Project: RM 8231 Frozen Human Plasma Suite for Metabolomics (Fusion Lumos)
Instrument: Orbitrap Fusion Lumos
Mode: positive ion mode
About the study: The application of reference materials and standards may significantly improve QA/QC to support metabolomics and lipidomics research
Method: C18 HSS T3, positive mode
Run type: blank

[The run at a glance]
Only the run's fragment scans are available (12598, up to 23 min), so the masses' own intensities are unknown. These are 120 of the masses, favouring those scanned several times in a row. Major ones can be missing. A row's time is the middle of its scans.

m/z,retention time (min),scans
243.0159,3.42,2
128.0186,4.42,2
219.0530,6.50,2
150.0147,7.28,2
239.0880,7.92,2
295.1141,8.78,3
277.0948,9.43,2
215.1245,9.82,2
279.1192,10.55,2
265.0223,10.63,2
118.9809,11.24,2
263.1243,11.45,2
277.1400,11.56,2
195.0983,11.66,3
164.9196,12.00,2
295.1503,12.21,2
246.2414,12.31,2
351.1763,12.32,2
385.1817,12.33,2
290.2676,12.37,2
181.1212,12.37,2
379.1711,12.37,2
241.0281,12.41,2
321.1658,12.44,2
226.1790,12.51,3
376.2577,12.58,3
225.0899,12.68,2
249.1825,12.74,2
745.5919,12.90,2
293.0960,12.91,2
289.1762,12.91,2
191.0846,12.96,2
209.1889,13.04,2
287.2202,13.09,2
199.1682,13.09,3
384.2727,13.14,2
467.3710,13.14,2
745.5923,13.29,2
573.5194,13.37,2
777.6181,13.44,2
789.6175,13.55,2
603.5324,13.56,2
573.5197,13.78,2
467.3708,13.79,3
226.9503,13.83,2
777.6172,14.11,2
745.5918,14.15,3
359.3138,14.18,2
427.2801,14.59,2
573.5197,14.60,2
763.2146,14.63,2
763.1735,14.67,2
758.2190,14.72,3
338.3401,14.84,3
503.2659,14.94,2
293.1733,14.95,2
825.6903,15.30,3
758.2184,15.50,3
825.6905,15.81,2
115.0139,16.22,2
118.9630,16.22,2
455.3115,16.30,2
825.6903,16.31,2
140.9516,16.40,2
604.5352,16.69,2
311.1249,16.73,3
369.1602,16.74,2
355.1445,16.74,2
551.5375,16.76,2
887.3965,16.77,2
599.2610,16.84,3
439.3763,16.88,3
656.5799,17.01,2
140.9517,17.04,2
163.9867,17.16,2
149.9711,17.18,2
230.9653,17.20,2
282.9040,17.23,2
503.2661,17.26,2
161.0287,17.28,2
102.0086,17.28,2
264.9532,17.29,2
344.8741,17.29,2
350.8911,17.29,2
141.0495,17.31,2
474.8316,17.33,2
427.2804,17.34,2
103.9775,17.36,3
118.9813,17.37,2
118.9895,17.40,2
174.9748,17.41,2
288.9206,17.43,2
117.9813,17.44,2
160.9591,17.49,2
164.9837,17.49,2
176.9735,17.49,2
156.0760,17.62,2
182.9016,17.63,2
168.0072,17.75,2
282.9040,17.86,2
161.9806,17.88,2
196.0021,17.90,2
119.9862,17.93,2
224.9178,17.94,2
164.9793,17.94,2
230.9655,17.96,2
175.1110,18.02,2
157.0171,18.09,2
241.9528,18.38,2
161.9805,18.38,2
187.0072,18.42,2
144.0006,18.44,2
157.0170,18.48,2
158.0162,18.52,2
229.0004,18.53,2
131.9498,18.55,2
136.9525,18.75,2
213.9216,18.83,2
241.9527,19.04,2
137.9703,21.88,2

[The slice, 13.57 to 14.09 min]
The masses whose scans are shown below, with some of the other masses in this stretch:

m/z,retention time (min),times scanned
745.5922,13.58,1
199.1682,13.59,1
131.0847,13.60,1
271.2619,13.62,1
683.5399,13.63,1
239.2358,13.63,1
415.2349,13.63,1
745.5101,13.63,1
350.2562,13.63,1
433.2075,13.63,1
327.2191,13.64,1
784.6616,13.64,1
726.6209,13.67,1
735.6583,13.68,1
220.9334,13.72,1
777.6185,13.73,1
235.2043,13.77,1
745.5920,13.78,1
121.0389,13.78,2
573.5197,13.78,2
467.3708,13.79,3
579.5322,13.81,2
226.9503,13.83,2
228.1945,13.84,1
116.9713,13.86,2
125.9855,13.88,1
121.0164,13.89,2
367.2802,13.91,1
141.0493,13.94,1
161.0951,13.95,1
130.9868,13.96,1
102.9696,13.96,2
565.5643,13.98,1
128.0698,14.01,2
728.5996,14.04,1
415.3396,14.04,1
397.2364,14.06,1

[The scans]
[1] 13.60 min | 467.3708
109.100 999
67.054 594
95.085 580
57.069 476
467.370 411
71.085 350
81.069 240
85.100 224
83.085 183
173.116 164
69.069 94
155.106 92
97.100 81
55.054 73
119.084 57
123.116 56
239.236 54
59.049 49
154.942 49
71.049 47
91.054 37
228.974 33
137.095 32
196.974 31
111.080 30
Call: Ion formula probably C28H51O5+.
Assigned peaks:
  55.054 C4H7+
  57.069 C4H9+
  59.049 C3H7O+
  67.054 C5H7+
  69.069 C5H9+
  71.049 C4H7O+
  71.085 C5H11+
  81.069 C6H9+
  83.085 C6H11+
  85.100 C6H13+
  95.085 C7H11+
  97.100 C7H13+
  109.100 C8H13+
  119.084 C9H11+
  123.116 C9H15+
  155.106 C9H15O2+
  173.116 C9H17O3+
  239.236 C16H31O+
  467.370 C28H51O5+ precursor

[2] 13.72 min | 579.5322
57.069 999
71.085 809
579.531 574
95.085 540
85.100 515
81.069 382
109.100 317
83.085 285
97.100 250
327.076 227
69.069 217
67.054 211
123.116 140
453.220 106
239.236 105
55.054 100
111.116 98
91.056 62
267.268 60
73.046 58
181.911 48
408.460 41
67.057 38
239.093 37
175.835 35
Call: C37H71O4+; most likely C37H72O5 as [M+H-H2O]+. No structure assigned. Class: Glycerolipids.
Assigned peaks:
  55.054 C4H7+
  57.069 C4H9+
  67.054 C5H7+
  69.069 C5H9+
  71.085 C5H11+
  81.069 C6H9+
  83.085 C6H11+
  85.100 C6H13+
  95.085 C7H11+
  97.100 C7H13+
  109.100 C8H13+
  111.116 C8H15+
  123.116 C9H15+
  239.236 C16H31O+
  579.531 C37H71O4+ precursor

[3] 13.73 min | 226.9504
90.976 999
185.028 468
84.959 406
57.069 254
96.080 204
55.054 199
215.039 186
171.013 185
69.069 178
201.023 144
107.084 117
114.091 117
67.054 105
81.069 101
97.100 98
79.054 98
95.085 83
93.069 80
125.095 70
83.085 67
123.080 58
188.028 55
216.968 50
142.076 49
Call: No annotation.

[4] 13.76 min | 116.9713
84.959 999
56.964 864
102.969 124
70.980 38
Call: Reads as inorganic or metal-containing ion.

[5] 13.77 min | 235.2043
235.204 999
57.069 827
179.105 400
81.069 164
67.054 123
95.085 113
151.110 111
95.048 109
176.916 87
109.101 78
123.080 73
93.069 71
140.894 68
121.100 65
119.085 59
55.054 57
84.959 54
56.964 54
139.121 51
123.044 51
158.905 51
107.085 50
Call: C16H27O+; most likely C16H26O as [M+H]+. No structure assigned. Class: Benzene and substituted derivatives.
Assigned peaks:
  55.054 C4H7+ loss of C12H20O
  57.069 C4H9+ loss of C12H18O
  67.054 C5H7+ loss of C11H20O
  81.069 C6H9+ loss of C10H18O
  93.069 C7H9+ loss of C9H18O
  95.048 C6H7O+ loss of C10H20
  95.085 C7H11+ loss of C9H16O
  107.085 C8H11+ loss of C8H16O
  109.101 C8H13+ loss of C8H14O
  119.085 C9H11+ loss of C7H16O
  121.100 C9H13+ loss of C7H14O
  123.080 C8H11O+ loss of C8H16
  151.110 C10H15O+ loss of C6H12
  235.204 C16H27O+ precursor

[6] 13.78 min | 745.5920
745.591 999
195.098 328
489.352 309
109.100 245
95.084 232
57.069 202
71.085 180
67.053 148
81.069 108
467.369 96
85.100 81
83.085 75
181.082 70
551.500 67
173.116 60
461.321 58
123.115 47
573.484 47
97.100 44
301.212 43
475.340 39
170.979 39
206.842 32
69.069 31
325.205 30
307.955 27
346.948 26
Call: Ion formula probably C44H82NaO7+.
Assigned peaks:
  57.069 C4H9+
  67.053 C5H7+
  69.069 C5H9+
  71.085 C5H11+
  81.069 C6H9+
  83.085 C6H11+
  85.100 C6H13+
  95.084 C7H11+
  97.100 C7H13+
  109.100 C8H13+
  123.115 C9H15+
  173.116 C9H17O3+
  181.082 C8H14NaO3+
  195.098 C9H16NaO3+
  301.212 C18H30NaO2+
  461.321 C26H46NaO5+
  489.352 C28H50NaO5+
  551.500 C35H67O4+ loss of C9H15NaO3
  573.484 C37H65O4+
  745.591 C44H82NaO7+ precursor

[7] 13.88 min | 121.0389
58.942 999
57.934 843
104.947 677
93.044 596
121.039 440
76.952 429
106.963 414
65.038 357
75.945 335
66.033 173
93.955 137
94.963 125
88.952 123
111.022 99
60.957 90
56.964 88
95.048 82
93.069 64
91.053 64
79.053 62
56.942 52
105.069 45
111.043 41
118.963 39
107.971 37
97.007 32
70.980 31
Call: The ion is C6H5N2O+. This ion alone may not settle the call. Much of the strong signal is not assigned to this ion.

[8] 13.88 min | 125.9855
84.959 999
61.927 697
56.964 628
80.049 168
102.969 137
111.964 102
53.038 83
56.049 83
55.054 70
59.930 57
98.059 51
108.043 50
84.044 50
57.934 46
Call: Likely calcium adduct ion: CaC3H4NO2+.

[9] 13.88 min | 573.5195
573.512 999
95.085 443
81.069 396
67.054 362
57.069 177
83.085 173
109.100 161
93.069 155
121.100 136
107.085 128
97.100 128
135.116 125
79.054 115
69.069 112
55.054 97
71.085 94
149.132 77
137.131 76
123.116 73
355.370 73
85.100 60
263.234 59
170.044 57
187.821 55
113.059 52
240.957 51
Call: Ranked ion formulas (unconfirmed): C38H69O3+, score 0.49. Small ions: 149.132 C11H17+, 137.131 C10H17+, 135.116 C10H15+, 123.116 C9H15+, 121.100 C9H13+, 113.059 C6H9O2+, 109.100 C8H13+, 107.085 C8H11+, 97.100 C7H13+, 95.085 C7H11+, 93.069 C7H9+, 85.100 C6H13+, 83.085 C6H11+, 81.069 C6H9+, 79.054 C6H7+, 71.085 C5H11+, 69.069 C5H9+, 67.054 C5H7+, 57.069 C4H9+, 55.054 C4H7+.

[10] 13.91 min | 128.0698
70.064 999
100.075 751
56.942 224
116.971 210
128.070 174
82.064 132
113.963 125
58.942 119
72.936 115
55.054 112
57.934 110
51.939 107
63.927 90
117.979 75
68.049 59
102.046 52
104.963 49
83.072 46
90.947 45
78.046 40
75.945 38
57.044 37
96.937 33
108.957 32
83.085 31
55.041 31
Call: Ranked ion formulas (unconfirmed): C6H10NO2+, score 0.44. Neutral losses: CO to 100.075, CH2O2 to 82.064. Small ions: 82.064 C5H8N+, 70.064 C4H8N+, 68.049 C4H6N+, 55.054 C4H7+.

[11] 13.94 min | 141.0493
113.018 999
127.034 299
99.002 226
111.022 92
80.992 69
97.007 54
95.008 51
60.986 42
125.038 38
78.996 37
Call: Neutral losses: C2H4 to 113.018, C3H6 to 99.002.

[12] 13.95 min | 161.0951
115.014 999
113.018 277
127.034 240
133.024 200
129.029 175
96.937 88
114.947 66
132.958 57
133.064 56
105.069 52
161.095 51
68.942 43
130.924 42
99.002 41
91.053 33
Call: Ion formula probably C11H13O+. This spectrum alone may not be enough to confirm it. Much of the strong signal is not assigned to this ion.

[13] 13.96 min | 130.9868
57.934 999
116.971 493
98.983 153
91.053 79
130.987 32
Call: Reads as inorganic or metal-containing ion.

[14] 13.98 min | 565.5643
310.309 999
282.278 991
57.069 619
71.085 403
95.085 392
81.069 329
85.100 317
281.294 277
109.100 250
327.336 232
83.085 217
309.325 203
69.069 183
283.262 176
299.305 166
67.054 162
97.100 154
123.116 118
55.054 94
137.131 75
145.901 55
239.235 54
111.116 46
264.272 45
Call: [M+H]+ of C36H72N2O2; a weak lead is N-[2-(hexadecanoylamino)ethyl]octadecanamide, CCCCCCCCCCCCCCCCCC(=O)NCCNC(=O)CCCCCCCCCCCCCCC or something close to it.
Assigned peaks:
  55.054 C4H7+
  57.069 C4H9+
  67.054 C5H7+
  69.069 C5H9+
  71.085 C5H11+
  81.069 C6H9+
  83.085 C6H11+
  85.100 C6H13+
  95.085 C7H11+
  97.100 C7H13+
  109.100 C8H13+
  111.116 C8H15+
  123.116 C9H15+
  137.131 C10H17+
  239.235 C16H31O+
  281.294 C18H37N2+
  282.278 C18H36NO+
  283.262 C18H35O2+
  299.305 C18H39N2O+
  309.325 C20H41N2+
  310.309 C20H40NO+
  327.336 C20H43N2O+

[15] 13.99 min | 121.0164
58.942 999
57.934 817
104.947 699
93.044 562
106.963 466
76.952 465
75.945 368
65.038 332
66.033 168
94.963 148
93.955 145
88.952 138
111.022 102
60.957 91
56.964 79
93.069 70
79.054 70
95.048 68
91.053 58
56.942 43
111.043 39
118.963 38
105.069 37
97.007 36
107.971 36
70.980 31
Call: Reads as inorganic or metal-containing ion.

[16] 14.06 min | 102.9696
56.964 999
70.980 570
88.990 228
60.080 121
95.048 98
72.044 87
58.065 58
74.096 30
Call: Likely calcium adduct ion: CaCH3O3+.

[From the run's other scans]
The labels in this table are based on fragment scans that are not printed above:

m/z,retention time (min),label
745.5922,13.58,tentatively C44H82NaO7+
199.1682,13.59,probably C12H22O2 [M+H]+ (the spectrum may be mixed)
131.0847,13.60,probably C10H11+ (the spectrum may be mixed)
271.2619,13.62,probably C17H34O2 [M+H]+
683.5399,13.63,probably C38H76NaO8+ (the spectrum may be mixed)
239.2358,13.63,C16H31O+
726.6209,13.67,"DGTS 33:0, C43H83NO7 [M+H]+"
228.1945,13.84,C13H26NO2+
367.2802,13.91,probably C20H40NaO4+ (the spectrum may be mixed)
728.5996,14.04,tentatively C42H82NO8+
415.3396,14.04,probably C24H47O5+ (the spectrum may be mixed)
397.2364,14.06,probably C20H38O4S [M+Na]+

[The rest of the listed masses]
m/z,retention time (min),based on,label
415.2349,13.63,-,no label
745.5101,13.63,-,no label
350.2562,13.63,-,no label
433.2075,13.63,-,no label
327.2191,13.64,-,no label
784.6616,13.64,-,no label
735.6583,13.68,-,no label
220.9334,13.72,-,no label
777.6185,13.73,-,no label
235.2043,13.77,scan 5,probably C16H26O [M+H]+
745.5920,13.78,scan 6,tentatively C44H82NaO7+
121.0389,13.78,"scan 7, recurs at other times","probably C6H5N2O+ (the spectrum may be mixed) (perhaps background, or a peak's tail)"
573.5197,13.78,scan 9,no label
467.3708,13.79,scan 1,tentatively C28H51O5+
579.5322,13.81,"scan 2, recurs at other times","probably C37H72O5 [M+H-H2O]+ (perhaps background, or a peak's tail)"
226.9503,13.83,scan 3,no label
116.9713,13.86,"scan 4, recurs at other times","probably an inorganic or metal-containing ion (perhaps background, or a peak's tail)"
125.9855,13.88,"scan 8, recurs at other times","probably a calcium adduct ion (perhaps background, or a peak's tail)"
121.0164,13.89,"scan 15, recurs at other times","probably an inorganic or metal-containing ion (perhaps background, or a peak's tail)"
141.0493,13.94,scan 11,no label
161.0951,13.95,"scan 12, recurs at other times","tentatively C11H13O+ (the spectrum may be mixed) (perhaps background, or a peak's tail)"
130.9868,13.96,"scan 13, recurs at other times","probably an inorganic or metal-containing ion (perhaps background, or a peak's tail)"
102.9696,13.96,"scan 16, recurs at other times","probably a calcium adduct ion (perhaps background, or a peak's tail)"
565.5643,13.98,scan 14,"tentatively N-[2-(hexadecanoylamino)ethyl]octadecanamide or an isomer, C36H72N2O2 [M+H]+, usually a lab contaminant"
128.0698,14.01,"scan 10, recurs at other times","no label (perhaps background, or a peak's tail)"